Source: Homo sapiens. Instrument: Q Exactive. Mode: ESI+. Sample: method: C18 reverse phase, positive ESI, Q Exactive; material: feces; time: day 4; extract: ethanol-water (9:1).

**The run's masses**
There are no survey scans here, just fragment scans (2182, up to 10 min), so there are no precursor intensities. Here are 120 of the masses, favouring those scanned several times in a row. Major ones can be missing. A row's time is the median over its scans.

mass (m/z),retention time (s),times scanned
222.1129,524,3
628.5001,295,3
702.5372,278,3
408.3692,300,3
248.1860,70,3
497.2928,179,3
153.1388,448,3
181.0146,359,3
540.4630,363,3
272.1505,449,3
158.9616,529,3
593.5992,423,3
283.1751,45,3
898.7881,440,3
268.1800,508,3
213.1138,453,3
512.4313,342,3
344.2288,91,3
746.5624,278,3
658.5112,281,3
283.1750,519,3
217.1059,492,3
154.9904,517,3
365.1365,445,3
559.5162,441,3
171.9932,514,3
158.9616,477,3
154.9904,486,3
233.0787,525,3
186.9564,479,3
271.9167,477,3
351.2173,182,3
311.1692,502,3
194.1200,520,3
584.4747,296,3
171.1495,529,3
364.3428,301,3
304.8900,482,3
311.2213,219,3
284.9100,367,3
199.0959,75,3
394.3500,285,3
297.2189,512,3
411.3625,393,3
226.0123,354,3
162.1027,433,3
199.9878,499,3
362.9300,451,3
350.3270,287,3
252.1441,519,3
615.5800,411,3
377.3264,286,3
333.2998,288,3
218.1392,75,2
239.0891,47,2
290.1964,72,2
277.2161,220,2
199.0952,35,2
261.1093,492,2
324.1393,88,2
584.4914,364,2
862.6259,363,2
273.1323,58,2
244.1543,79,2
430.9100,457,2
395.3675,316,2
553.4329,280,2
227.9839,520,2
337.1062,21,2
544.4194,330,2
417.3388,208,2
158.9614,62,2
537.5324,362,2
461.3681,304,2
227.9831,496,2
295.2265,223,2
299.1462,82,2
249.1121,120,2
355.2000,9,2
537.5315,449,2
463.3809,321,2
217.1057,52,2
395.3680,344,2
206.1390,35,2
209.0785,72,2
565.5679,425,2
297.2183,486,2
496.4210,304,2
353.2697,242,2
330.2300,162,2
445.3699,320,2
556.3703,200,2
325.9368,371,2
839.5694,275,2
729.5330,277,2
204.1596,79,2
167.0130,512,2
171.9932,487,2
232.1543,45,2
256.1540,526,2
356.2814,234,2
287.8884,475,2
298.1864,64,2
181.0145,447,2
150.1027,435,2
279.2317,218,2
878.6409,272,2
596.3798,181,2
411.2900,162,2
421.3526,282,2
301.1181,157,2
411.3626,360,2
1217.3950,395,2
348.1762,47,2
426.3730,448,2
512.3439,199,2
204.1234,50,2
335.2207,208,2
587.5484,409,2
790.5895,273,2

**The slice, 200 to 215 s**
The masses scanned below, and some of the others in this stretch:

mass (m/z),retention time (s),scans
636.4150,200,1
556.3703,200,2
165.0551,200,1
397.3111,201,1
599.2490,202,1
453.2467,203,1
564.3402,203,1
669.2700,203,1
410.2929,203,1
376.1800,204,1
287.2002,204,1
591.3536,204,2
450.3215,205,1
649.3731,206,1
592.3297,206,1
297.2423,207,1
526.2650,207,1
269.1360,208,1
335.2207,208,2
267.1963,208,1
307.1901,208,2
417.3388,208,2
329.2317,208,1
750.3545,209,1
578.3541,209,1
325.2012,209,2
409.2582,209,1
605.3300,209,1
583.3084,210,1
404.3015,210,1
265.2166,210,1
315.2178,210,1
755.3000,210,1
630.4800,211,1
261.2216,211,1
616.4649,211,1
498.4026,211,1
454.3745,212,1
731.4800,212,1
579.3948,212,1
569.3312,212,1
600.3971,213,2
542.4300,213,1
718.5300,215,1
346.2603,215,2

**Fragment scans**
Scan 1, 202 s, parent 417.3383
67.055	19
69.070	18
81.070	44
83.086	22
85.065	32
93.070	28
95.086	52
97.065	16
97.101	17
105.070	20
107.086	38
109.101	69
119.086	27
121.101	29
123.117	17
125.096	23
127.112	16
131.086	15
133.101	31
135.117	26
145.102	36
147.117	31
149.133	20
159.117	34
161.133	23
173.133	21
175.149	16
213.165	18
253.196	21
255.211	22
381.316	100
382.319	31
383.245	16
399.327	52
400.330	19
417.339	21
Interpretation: Ion formula C27H45O3+; adduct and structure open. Class: Steroids and steroid derivatives.
Peak formulas, by exact mass:
- 417.339: C27H45O3+ (precursor)
- 399.327: C27H43O2+ loss of H2O
- 381.316: C27H41O+ loss of 2 H2O
- 255.211: C19H27+ loss of C8H18O3
- 213.165: C16H21+
- 175.149: C13H19+
- 173.133: C13H17+
- 161.133: C12H17+
- 159.117: C12H15+
- 149.133: C11H17+
- 147.117: C11H15+
- 145.102: C11H13+
- 135.117: C10H15+
- 133.101: C10H13+
- 131.086: C10H11+
- 127.112: C8H15O+
- 125.096: C8H13O+
- 123.117: C9H15+
- 121.101: C9H13+
- 119.086: C9H11+
- 109.101: C8H13+
- 107.086: C8H11+
- 105.070: C8H9+
- 97.101: C7H13+
- 97.065: C6H9O+
- 95.086: C7H11+
- 93.070: C7H9+
- 85.065: C5H9O+
- 83.086: C6H11+
- 81.070: C6H9+
- 69.070: C5H9+
- 67.055: C5H7+

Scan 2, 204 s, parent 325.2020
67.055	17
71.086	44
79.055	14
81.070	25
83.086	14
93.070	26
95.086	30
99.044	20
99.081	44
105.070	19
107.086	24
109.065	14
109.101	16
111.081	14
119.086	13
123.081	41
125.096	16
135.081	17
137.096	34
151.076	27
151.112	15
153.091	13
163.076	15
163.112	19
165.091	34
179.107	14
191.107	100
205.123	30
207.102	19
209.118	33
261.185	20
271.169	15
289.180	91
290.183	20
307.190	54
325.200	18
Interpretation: Tentatively the lipid FA 18:4;O3 (C18H28O5, [M+H]+).
Peak formulas, by exact mass:
- 325.200: C18H29O5+ (precursor)
- 307.190: C18H27O4+ loss of H2O
- 289.180: C18H25O3+ loss of 2 H2O
- 271.169: C18H23O2+ loss of 3 H2O
- 261.185: C17H25O2+ loss of CH2O2 + H2O
- 209.118: C12H17O3+ loss of C6H12O2
- 207.102: C12H15O3+ loss of C6H14O2
- 205.123: C13H17O2+ loss of C5H12O3
- 191.107: C12H15O2+ loss of C6H14O3
- 179.107: C11H15O2+ loss of C7H14O3
- 165.091: C10H13O2+ loss of C8H16O3
- 163.112: C11H15O+ loss of C7H14O4
- 163.076: C10H11O2+ loss of C8H18O3
- 153.091: C9H13O2+ loss of C9H16O3
- 151.112: C10H15O+ loss of C8H14O4
- 151.076: C9H11O2+ loss of C9H18O3
- 137.096: C9H13O+ loss of C9H16O4
- 135.081: C9H11O+ loss of C9H18O4
- 125.096: C8H13O+
- 123.081: C8H11O+
- 119.086: C9H11+
- 111.081: C7H11O+
- 109.101: C8H13+
- 109.065: C7H9O+
- 107.086: C8H11+
- 105.070: C8H9+
- 99.081: C6H11O+
- 99.044: C5H7O2+
- 95.086: C7H11+
- 93.070: C7H9+
- 83.086: C6H11+
- 81.070: C6H9+
- 79.055: C6H7+
- 71.086: C5H11+
- 67.055: C5H7+

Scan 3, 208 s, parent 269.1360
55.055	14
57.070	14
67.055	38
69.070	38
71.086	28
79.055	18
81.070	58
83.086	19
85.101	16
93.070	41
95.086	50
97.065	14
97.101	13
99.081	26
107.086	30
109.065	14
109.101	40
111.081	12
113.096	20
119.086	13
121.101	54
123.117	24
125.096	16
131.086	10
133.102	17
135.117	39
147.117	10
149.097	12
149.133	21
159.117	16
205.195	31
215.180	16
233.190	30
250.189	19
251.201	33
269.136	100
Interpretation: Best ion formula, uncertain: C12H22NaO5+. The call may need more than this one scan.
Peak formulas, by exact mass:
- 269.136: C12H22NaO5+ (precursor)
- 149.133: C11H17+
- 149.097: C10H13O+
- 147.117: C11H15+
- 135.117: C10H15+
- 133.102: C10H13+
- 131.086: C10H11+
- 125.096: C8H13O+ loss of C4H9NaO4
- 123.117: C9H15+ loss of C3H7NaO5
- 121.101: C9H13+
- 119.086: C9H11+
- 113.096: C7H13O+ loss of C5H9NaO4
- 111.081: C7H11O+ loss of C5H11NaO4
- 109.101: C8H13+ loss of C4H9NaO5
- 109.065: C7H9O+
- 107.086: C8H11+
- 99.081: C6H11O+ loss of C6H11NaO4
- 97.101: C7H13+ loss of C5H9NaO5
- 97.065: C6H9O+ loss of C6H13NaO4
- 95.086: C7H11+ loss of C5H11NaO5
- 93.070: C7H9+
- 85.101: C6H13+ loss of C6H9NaO5
- 83.086: C6H11+ loss of C6H11NaO5
- 81.070: C6H9+ loss of C6H13NaO5
- 79.055: C6H7+
- 71.086: C5H11+ loss of C7H11NaO5
- 69.070: C5H9+
- 67.055: C5H7+
- 57.070: C4H9+
- 55.055: C4H7+

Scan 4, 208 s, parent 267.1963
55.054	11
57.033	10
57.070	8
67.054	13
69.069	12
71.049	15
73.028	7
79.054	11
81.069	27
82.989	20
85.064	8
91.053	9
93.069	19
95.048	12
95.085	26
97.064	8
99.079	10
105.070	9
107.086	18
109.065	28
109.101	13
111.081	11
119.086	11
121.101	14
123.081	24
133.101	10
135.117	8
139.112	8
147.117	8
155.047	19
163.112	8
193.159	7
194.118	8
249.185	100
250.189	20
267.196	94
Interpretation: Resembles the [M+H-2H2O]+ spectrum of FA 18:2;O3 (m/z 293.2111); the precursor differs by -C2H2. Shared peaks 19, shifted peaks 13. Ion formula C16H27O3+. Treat the relationship as a lead only.
Peak formulas, by exact mass:
- 267.196: C16H27O3+ (precursor)
- 249.185: C16H25O2+ loss of H2O
- 163.112: C11H15O+ loss of C5H12O2
- 147.117: C11H15+ loss of C5H12O3
- 135.117: C10H15+ loss of C6H12O3
- 133.101: C10H13+ loss of C6H14O3
- 123.081: C8H11O+ loss of C8H16O2
- 121.101: C9H13+ loss of C7H14O3
- 119.086: C9H11+ loss of C7H16O3
- 111.081: C7H11O+ loss of C9H16O2
- 109.101: C8H13+ loss of C8H14O3
- 109.065: C7H9O+ loss of C9H18O2
- 107.086: C8H11+ loss of C8H16O3
- 105.070: C8H9+ loss of C8H18O3
- 81.069: C6H9+ loss of C10H18O3
- 79.054: C6H7+ loss of C10H20O3
- 71.049: C4H7O+ loss of C12H20O2
- 69.069: C5H9+ loss of C11H18O3
- 67.054: C5H7+
- 57.070: C4H9+
- 55.054: C4H7+

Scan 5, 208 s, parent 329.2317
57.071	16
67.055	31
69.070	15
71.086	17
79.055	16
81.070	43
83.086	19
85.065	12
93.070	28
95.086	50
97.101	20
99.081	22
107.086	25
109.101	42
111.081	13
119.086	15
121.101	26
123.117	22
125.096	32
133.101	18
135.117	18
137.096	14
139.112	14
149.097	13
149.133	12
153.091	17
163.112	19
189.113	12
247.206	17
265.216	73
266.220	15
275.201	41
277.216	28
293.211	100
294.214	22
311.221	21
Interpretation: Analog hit: 8-hydroxy-8-(3-octyloxiran-2-yl)octanoic acid | CCCCCCCCC1OC1C(O)CCCCCCC(=O)O | [M+H-H2O]+ | delta +31.9898 | +O2. 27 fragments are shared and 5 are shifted. Ion formula C18H33O5+. The formula is firmer than the structure.
Peak formulas, by exact mass:
- 311.221: C18H31O4+ loss of H2O
- 293.211: C18H29O3+ loss of 2 H2O
- 275.201: C18H27O2+ loss of 3 H2O
- 265.216: C17H29O2+ loss of CH2O2 + H2O
- 163.112: C11H15O+
- 153.091: C9H13O2+ loss of C9H20O3
- 149.133: C11H17+ loss of C7H16O5
- 149.097: C10H13O+
- 135.117: C10H15+ loss of C8H18O5
- 125.096: C8H13O+
- 123.117: C9H15+
- 121.101: C9H13+
- 119.086: C9H11+
- 111.081: C7H11O+
- 109.101: C8H13+
- 107.086: C8H11+
- 97.101: C7H13+
- 95.086: C7H11+
- 93.070: C7H9+
- 85.065: C5H9O+
- 83.086: C6H11+
- 81.070: C6H9+
- 79.055: C6H7+
- 71.086: C5H11+
- 69.070: C5H9+
- 67.055: C5H7+
- 57.071: C4H9+

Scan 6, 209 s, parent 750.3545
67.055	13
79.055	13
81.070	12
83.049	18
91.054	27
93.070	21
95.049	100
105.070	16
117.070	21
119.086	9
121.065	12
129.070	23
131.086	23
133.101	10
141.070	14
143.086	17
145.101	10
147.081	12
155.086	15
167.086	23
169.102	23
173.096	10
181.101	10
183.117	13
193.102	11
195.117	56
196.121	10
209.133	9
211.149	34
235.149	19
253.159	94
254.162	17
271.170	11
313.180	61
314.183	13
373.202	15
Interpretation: Likely formula C34H52O17 ([M+NH4]+, ion C34H56NO17+).
Peak formulas, by exact mass:
- 373.202: C22H29O5+
- 313.180: C20H25O3+
- 271.170: C18H23O2+
- 253.159: C18H21O+
- 235.149: C18H19+
- 211.149: C16H19+
- 209.133: C16H17+
- 195.117: C15H15+
- 193.102: C15H13+
- 183.117: C14H15+
- 181.101: C14H13+
- 173.096: C12H13O+
- 169.102: C13H13+
- 167.086: C13H11+
- 155.086: C12H11+
- 147.081: C10H11O+
- 145.101: C11H13+
- 143.086: C11H11+
- 141.070: C11H9+
- 133.101: C10H13+
- 131.086: C10H11+
- 129.070: C10H9+
- 121.065: C8H9O+
- 119.086: C9H11+
- 117.070: C9H9+
- 105.070: C8H9+
- 95.049: C6H7O+
- 93.070: C7H9+
- 91.054: C7H7+
- 83.049: C5H7O+
- 81.070: C6H9+
- 79.055: C6H7+
- 67.055: C5H7+

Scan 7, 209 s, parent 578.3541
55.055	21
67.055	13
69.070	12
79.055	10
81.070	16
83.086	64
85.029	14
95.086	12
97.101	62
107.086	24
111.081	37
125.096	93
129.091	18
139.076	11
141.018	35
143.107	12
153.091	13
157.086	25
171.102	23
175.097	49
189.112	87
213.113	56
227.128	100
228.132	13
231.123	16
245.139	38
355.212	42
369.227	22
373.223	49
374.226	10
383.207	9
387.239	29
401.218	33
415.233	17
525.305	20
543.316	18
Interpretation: Best ion formula, uncertain: C28H52NO11+.
Peak formulas, by exact mass:
- 543.316: C28H47O10+ loss of H2O + NH3
- 525.305: C28H45O9+ loss of 2 H2O + NH3
- 415.233: C21H35O8+ loss of C7H17NO3
- 401.218: C20H33O8+ loss of C8H19NO3
- 387.239: C20H35O7+ loss of C8H17NO4
- 373.223: C19H33O7+
- 369.227: C20H33O6+
- 355.212: C19H31O6+
- 245.139: C12H21O5+
- 231.123: C11H19O5+
- 227.128: C12H19O4+
- 213.113: C11H17O4+
- 189.112: C9H17O4+
- 175.097: C8H15O4+
- 171.102: C9H15O3+
- 157.086: C8H13O3+
- 153.091: C9H13O2+
- 143.107: C8H15O2+
- 141.018: C6H5O4+
- 139.076: C8H11O2+
- 129.091: C7H13O2+
- 125.096: C8H13O+
- 111.081: C7H11O+
- 107.086: C8H11+
- 97.101: C7H13+
- 95.086: C7H11+
- 85.029: C4H5O2+
- 83.086: C6H11+
- 81.070: C6H9+
- 79.055: C6H7+
- 69.070: C5H9+
- 67.055: C5H7+
- 55.055: C4H7+

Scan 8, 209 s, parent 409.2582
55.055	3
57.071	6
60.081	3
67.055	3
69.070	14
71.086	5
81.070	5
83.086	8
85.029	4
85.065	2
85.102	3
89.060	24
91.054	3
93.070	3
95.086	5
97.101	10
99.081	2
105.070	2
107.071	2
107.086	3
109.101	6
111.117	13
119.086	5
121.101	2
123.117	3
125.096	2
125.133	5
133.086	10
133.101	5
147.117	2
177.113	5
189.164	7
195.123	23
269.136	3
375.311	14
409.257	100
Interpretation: Likely formula C21H38O6 ([M+Na]+, ion C21H38NaO6+). This ion alone may not settle the call.
Peak formulas, by exact mass:
- 409.257: C21H38NaO6+ (precursor)
- 269.136: C12H22NaO5+ loss of C9H16O
- 195.123: C8H19O5+
- 189.164: C14H21+
- 147.117: C11H15+
- 133.101: C10H13+
- 125.133: C9H17+
- 125.096: C8H13O+
- 123.117: C9H15+
- 121.101: C9H13+
- 119.086: C9H11+
- 111.117: C8H15+
- 109.101: C8H13+
- 107.086: C8H11+
- 107.071: C4H11O3+
- 105.070: C8H9+
- 99.081: C6H11O+
- 97.101: C7H13+
- 95.086: C7H11+
- 93.070: C7H9+
- 91.054: C7H7+
- 85.102: C6H13+
- 85.065: C5H9O+
- 85.029: C4H5O2+
- 83.086: C6H11+
- 81.070: C6H9+
- 71.086: C5H11+
- 69.070: C5H9+
- 67.055: C5H7+
- 57.071: C4H9+
- 55.055: C4H7+

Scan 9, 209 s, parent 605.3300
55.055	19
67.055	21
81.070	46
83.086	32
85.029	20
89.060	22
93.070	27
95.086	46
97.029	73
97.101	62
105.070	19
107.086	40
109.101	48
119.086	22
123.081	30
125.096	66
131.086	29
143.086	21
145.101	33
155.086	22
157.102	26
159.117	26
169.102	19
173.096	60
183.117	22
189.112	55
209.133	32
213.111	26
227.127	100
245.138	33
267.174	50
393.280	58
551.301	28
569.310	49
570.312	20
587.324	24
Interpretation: Neutral losses: 2 H2O to 569.310. By mass alone: 169.102 C13H13+, 159.117 C12H15+, 157.102 C12H13+, 155.086 C12H11+, 145.101 C11H13+, 143.086 C11H11+, 131.086 C10H11+, 119.086 C9H11+, 109.101 C8H13+, 107.086 C8H11+, 105.070 C8H9+, 97.101 C7H13+, 97.029 C5H5O2+, 95.086 C7H11+, 93.070 C7H9+, 89.060 C4H9O2+, 85.029 C4H5O2+, 83.086 C6H11+, 81.070 C6H9+, 67.055 C5H7+, 55.055 C4H7+. Often a marker: 89.060 (polyethylene glycol unit); isomers are possible. Tentative formulas, best first: C31H50NaO10+ 0.15. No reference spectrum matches.

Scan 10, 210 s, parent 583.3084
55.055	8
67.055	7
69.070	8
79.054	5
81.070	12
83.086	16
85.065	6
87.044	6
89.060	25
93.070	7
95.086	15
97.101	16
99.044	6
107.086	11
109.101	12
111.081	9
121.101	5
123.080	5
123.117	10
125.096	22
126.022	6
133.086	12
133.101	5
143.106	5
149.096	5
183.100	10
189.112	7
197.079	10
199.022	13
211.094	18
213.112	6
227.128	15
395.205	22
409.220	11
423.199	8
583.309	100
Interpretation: Likely formula C28H48O11 ([M+Na]+, ion C28H48NaO11+). This ion alone may not settle the call.
Peak formulas, by exact mass:
- 583.309: C28H48NaO11+ (precursor)
- 423.199: C20H32NaO8+ loss of C8H16O3
- 409.220: C20H34NaO7+ loss of C8H14O4
- 227.128: C12H19O4+
- 213.112: C11H17O4+
- 211.094: C9H16NaO4+
- 199.022: C6H8NaO6+
- 197.079: C8H14NaO4+
- 189.112: C9H17O4+
- 183.100: C8H16NaO3+
- 149.096: C10H13O+
- 143.106: C8H15O2+
- 133.101: C10H13+
- 133.086: C6H13O3+
- 125.096: C8H13O+
- 123.117: C9H15+
- 123.080: C8H11O+
- 121.101: C9H13+
- 111.081: C7H11O+
- 109.101: C8H13+
- 107.086: C8H11+
- 99.044: C5H7O2+
- 97.101: C7H13+
- 95.086: C7H11+
- 93.070: C7H9+
- 89.060: C4H9O2+
- 87.044: C4H7O2+
- 85.065: C5H9O+
- 83.086: C6H11+
- 81.070: C6H9+
- 79.054: C6H7+
- 69.070: C5H9+
- 67.055: C5H7+
- 55.055: C4H7+

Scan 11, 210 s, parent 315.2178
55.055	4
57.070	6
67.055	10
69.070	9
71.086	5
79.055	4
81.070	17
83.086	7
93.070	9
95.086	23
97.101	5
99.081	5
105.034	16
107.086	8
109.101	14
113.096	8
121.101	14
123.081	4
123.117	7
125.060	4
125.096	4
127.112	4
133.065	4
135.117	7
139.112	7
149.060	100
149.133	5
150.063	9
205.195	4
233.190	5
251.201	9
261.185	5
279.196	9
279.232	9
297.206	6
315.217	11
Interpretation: Likely formula C17H30O5 ([M+H]+, ion C17H31O5+).
Peak formulas, by exact mass:
- 315.217: C17H31O5+ (precursor)
- 297.206: C17H29O4+ loss of H2O
- 279.196: C17H27O3+ loss of 2 H2O
- 261.185: C17H25O2+ loss of 3 H2O
- 251.201: C16H27O2+ loss of CH2O2 + H2O
- 233.190: C16H25O+
- 149.133: C11H17+ loss of C6H14O5
- 149.060: C9H9O2+
- 139.112: C9H15O+ loss of C8H16O4
- 135.117: C10H15+ loss of C7H16O5
- 125.096: C8H13O+ loss of C9H18O4
- 123.117: C9H15+ loss of C8H16O5
- 121.101: C9H13+ loss of C8H18O5
- 113.096: C7H13O+
- 109.101: C8H13+
- 107.086: C8H11+
- 105.034: C7H5O+
- 99.081: C6H11O+
- 97.101: C7H13+
- 95.086: C7H11+
- 93.070: C7H9+
- 83.086: C6H11+
- 81.070: C6H9+
- 79.055: C6H7+
- 71.086: C5H11+
- 69.070: C5H9+
- 67.055: C5H7+
- 57.070: C4H9+

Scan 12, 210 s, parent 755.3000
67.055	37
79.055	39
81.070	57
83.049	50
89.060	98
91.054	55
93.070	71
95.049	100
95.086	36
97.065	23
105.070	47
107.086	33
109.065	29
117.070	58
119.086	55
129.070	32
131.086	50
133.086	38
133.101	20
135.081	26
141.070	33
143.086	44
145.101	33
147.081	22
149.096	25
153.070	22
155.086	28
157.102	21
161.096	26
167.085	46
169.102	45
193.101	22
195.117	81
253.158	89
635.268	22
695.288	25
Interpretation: Tentative formulas, best first: C32H51O20+ 0.62. If right, neutral C32H50O20, [M+H]+. If C32H51O20+: peaks explained: 253.158 C18H21O+, 195.117 C15H15+, 193.101 C15H13+, 169.102 C13H13+, 167.085 C13H11+, 161.096 C11H13O+, 157.102 C12H13+, 155.086 C12H11+, 153.070 C12H9+, 149.096 C10H13O+, 147.081 C10H11O+, 145.101 C11H13+, 143.086 C11H11+, 141.070 C11H9+, 135.081 C9H11O+, 133.101 C10H13+, 133.086 C6H13O3+, 131.086 C10H11+, 129.070 C10H9+, 119.086 C9H11+, 117.070 C9H9+, 109.065 C7H9O+, 107.086 C8H11+, 105.070 C8H9+, 97.065 C6H9O+, 95.086 C7H11+, 95.049 C6H7O+, 93.070 C7H9+, 91.054 C7H7+, 89.060 C4H9O2+, 83.049 C5H7O+, 81.070 C6H9+, 79.055 C6H7+, 67.055 C5H7+. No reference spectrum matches.

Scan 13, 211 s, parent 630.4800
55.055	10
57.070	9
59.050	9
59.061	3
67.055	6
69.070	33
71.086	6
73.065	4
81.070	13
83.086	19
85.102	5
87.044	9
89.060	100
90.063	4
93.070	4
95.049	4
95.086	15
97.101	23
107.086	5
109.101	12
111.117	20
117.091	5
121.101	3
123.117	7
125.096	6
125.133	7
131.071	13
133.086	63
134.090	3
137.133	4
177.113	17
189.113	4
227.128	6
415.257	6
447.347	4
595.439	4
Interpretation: Likely formula C31H64O11 ([M+NH4]+, ion C31H68NO11+).
Peak formulas, by exact mass:
- 595.439: C31H63O10+ loss of H2O + NH3
- 415.257: C18H39O10+
- 227.128: C12H19O4+
- 177.113: C8H17O4+
- 133.086: C6H13O3+
- 131.071: C6H11O3+
- 125.133: C9H17+
- 125.096: C8H13O+
- 123.117: C9H15+
- 117.091: C6H13O2+
- 111.117: C8H15+
- 109.101: C8H13+
- 107.086: C8H11+
- 97.101: C7H13+
- 95.086: C7H11+
- 95.049: C6H7O+
- 93.070: C7H9+
- 89.060: C4H9O2+
- 87.044: C4H7O2+
- 85.102: C6H13+
- 83.086: C6H11+
- 81.070: C6H9+
- 73.065: C4H9O+
- 71.086: C5H11+
- 69.070: C5H9+
- 67.055: C5H7+
- 59.050: C3H7O+
- 57.070: C4H9+
- 55.055: C4H7+
Candidates for C31H64O11 [M+NH4]+, with the chance of each:
- CCCCCCCCCCCC(O)COCCOCCOCCOCCOCCOCCOCCOCCOCCO (in silico), p=7%
- CCCCCCCCCCCOCCOCCOCCOCCOCCOCCOCCOCCOCCOCCO, p=3%
- other, p=90%

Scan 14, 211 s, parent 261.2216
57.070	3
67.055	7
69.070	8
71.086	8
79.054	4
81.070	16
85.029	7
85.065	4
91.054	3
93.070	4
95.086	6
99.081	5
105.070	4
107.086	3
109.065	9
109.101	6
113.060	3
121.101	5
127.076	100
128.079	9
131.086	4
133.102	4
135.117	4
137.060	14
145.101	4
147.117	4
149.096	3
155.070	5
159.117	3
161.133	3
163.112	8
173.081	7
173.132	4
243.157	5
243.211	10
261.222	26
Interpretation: Ion formula C18H29O+; adduct and structure open. Some main peaks are unassigned, so the spectrum may be mixed.

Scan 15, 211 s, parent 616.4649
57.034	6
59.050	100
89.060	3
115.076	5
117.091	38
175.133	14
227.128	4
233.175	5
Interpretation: Likely PPG (10), CC(O)COC(C)COC(C)COC(C)COC(C)COC(C)COC(C)COC(C)COC(C)COC(C)CO (C30H62O11, [M+NH4]+). Class: Organooxygen compounds.
Peak formulas, by exact mass:
- 233.175: C12H25O4+
- 227.128: C12H19O4+
- 175.133: C9H19O3+
- 117.091: C6H13O2+
- 115.076: C6H11O2+
- 59.050: C3H7O+
- 57.034: C3H5O+
Candidates for C30H62O11 [M+NH4]+, with the chance of each:
- PPG (10), CC(O)COC(C)COC(C)COC(C)COC(C)COC(C)COC(C)COC(C)COC(C)COC(C)CO, p=80%
- CC(O)COC(C)COC(C)COC(C)COC(C)COCC(C)OCC(C)OCC(C)OCC(C)OCC(C)O, p=6%
- other, p=14%

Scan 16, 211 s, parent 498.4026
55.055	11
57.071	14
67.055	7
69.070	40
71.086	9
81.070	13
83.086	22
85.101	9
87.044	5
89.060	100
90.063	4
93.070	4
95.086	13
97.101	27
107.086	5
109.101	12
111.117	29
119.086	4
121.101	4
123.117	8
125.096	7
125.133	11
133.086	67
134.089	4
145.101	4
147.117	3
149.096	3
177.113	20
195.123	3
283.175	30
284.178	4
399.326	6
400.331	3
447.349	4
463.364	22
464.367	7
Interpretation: Likely formula C25H52O8 ([M+NH4]+, ion C25H56NO8+).
Peak formulas, by exact mass:
- 463.364: C25H51O7+ loss of H2O + NH3
- 283.175: C12H27O7+
- 177.113: C8H17O4+
- 133.086: C6H13O3+
- 125.133: C9H17+
- 125.096: C8H13O+
- 123.117: C9H15+
- 111.117: C8H15+
- 109.101: C8H13+
- 107.086: C8H11+
- 97.101: C7H13+
- 95.086: C7H11+
- 93.070: C7H9+
- 89.060: C4H9O2+
- 87.044: C4H7O2+
- 85.101: C6H13+
- 83.086: C6H11+
- 81.070: C6H9+
- 71.086: C5H11+
- 69.070: C5H9+
- 67.055: C5H7+
- 57.071: C4H9+
- 55.055: C4H7+
Candidates for C25H52O8 [M+NH4]+, with the chance of each:
- CCCCCCCCCCCC(O)COCCOCCOCCOCCOCCOCCO (in silico), p=10%
- CCCCCCCCCCCOCCOCCOCCOCCOCCOCCOCCO, p=4%
- other, p=86%

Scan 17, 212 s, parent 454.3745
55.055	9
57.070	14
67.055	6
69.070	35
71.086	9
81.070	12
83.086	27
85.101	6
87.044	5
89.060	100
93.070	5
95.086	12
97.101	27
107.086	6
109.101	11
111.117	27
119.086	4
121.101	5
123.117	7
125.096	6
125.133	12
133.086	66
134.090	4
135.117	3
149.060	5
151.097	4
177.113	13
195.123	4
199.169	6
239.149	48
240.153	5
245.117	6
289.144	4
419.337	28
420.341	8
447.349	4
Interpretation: Likely formula C23H48O7 ([M+NH4]+, ion C23H52NO7+).
Peak formulas, by exact mass:
- 419.337: C23H47O6+ loss of H2O + NH3
- 239.149: C10H23O6+
- 199.169: C12H23O2+
- 195.123: C8H19O5+
- 177.113: C8H17O4+
- 151.097: C6H15O4+
- 149.060: C9H9O2+
- 133.086: C6H13O3+
- 125.133: C9H17+
- 125.096: C8H13O+
- 123.117: C9H15+
- 121.101: C9H13+
- 111.117: C8H15+
- 109.101: C8H13+
- 107.086: C8H11+
- 97.101: C7H13+
- 95.086: C7H11+
- 93.070: C7H9+
- 89.060: C4H9O2+
- 87.044: C4H7O2+
- 85.101: C6H13+
- 83.086: C6H11+
- 81.070: C6H9+
- 71.086: C5H11+
- 69.070: C5H9+
- 67.055: C5H7+
- 57.070: C4H9+
- 55.055: C4H7+

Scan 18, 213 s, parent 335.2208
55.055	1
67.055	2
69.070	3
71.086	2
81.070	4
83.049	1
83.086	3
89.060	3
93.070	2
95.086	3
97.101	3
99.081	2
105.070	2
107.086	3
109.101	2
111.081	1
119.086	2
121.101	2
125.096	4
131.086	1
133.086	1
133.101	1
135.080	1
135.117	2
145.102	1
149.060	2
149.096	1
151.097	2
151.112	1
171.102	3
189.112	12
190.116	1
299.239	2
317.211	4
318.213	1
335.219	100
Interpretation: Likely formula C18H32O4 ([M+Na]+, ion C18H32NaO4+). This scan alone may not settle the call.
Peak formulas, by exact mass:
- 335.219: C18H32NaO4+ (precursor)
- 317.211: C18H30NaO3+ loss of H2O
- 189.112: C9H17O4+ loss of C9H15Na
- 171.102: C9H15O3+ loss of C9H17NaO
- 151.112: C10H15O+ loss of C8H17NaO3
- 151.097: C6H15O4+ loss of C12H17Na
- 149.096: C10H13O+
- 149.060: C9H9O2+
- 145.102: C11H13+
- 135.117: C10H15+
- 135.080: C9H11O+
- 133.101: C10H13+
- 131.086: C10H11+
- 125.096: C8H13O+
- 121.101: C9H13+
- 119.086: C9H11+
- 111.081: C7H11O+
- 109.101: C8H13+
- 107.086: C8H11+
- 105.070: C8H9+
- 99.081: C6H11O+
- 97.101: C7H13+
- 95.086: C7H11+
- 93.070: C7H9+
- 83.086: C6H11+
- 83.049: C5H7O+
- 81.070: C6H9+
- 71.086: C5H11+
- 69.070: C5H9+
- 67.055: C5H7+
- 55.055: C4H7+

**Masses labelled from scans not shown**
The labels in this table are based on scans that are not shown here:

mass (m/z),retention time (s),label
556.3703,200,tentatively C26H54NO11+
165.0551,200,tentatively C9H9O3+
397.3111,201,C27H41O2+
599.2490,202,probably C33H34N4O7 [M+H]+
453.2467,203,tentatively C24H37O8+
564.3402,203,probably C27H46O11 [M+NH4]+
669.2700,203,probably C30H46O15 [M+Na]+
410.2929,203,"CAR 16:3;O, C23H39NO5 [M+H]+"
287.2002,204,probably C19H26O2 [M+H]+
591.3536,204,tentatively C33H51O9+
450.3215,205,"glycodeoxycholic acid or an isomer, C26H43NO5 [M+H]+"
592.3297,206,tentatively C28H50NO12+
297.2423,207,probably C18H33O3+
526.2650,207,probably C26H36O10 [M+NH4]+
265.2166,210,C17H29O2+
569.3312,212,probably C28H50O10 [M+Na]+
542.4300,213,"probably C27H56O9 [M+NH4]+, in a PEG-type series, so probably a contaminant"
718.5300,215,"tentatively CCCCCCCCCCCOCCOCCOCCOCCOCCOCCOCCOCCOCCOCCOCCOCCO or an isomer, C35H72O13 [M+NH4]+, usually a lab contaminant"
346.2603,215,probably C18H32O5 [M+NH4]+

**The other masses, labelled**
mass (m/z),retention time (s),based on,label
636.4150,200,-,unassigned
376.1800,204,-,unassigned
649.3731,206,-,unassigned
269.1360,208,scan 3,tentatively C12H22NaO5+
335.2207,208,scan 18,probably C18H32O4 [M+Na]+
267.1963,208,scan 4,C16H27O3+
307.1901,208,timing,probably [M+H-H2O]+ of the molecule that gives 325.2012 (tentatively FA 18:4;O3)
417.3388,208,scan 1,C27H45O3+
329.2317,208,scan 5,C18H33O5+
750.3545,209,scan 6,probably C34H52O17 [M+NH4]+
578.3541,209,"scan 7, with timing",probably [M+NH4]+ of the molecule that gives 583.3084 (C28H48O11)
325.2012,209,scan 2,"tentatively FA 18:4;O3, C18H28O5 [M+H]+"
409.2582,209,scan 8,probably C21H38O6 [M+Na]+
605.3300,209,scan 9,unassigned
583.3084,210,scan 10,probably C28H48O11 [M+Na]+
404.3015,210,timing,probably [M+NH4]+ of the molecule that gives 409.2582 (C21H38O6)
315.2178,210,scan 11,probably C17H30O5 [M+H]+
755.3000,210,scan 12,unassigned
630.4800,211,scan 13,"probably C31H64O11 [M+NH4]+, in a PEG-type series, so probably a contaminant"
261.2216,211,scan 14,probably C18H29O+ (the spectrum may be mixed)
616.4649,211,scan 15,"likely PPG (10), C30H62O11 [M+NH4]+, usually a lab contaminant"
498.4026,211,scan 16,"probably C25H52O8 [M+NH4]+, in a PEG-type series, so probably a contaminant"
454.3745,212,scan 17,probably C23H48O7 [M+NH4]+
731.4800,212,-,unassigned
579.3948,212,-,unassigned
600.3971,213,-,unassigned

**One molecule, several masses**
- At 209 s, 2 masses probably come from one molecule, tentatively FA 18:4;O3 (C18H28O5): 325.2012 [M+H]+ and 307.1901 [M+H-H2O]+.
- At 209 s, 2 masses probably come from one molecule, C21H38O6: 409.2582 [M+Na]+ and 404.3015 [M+NH4]+.
- At 210 s, 2 masses probably come from one molecule, C28H48O11: 583.3084 [M+Na]+ and 578.3541 [M+NH4]+.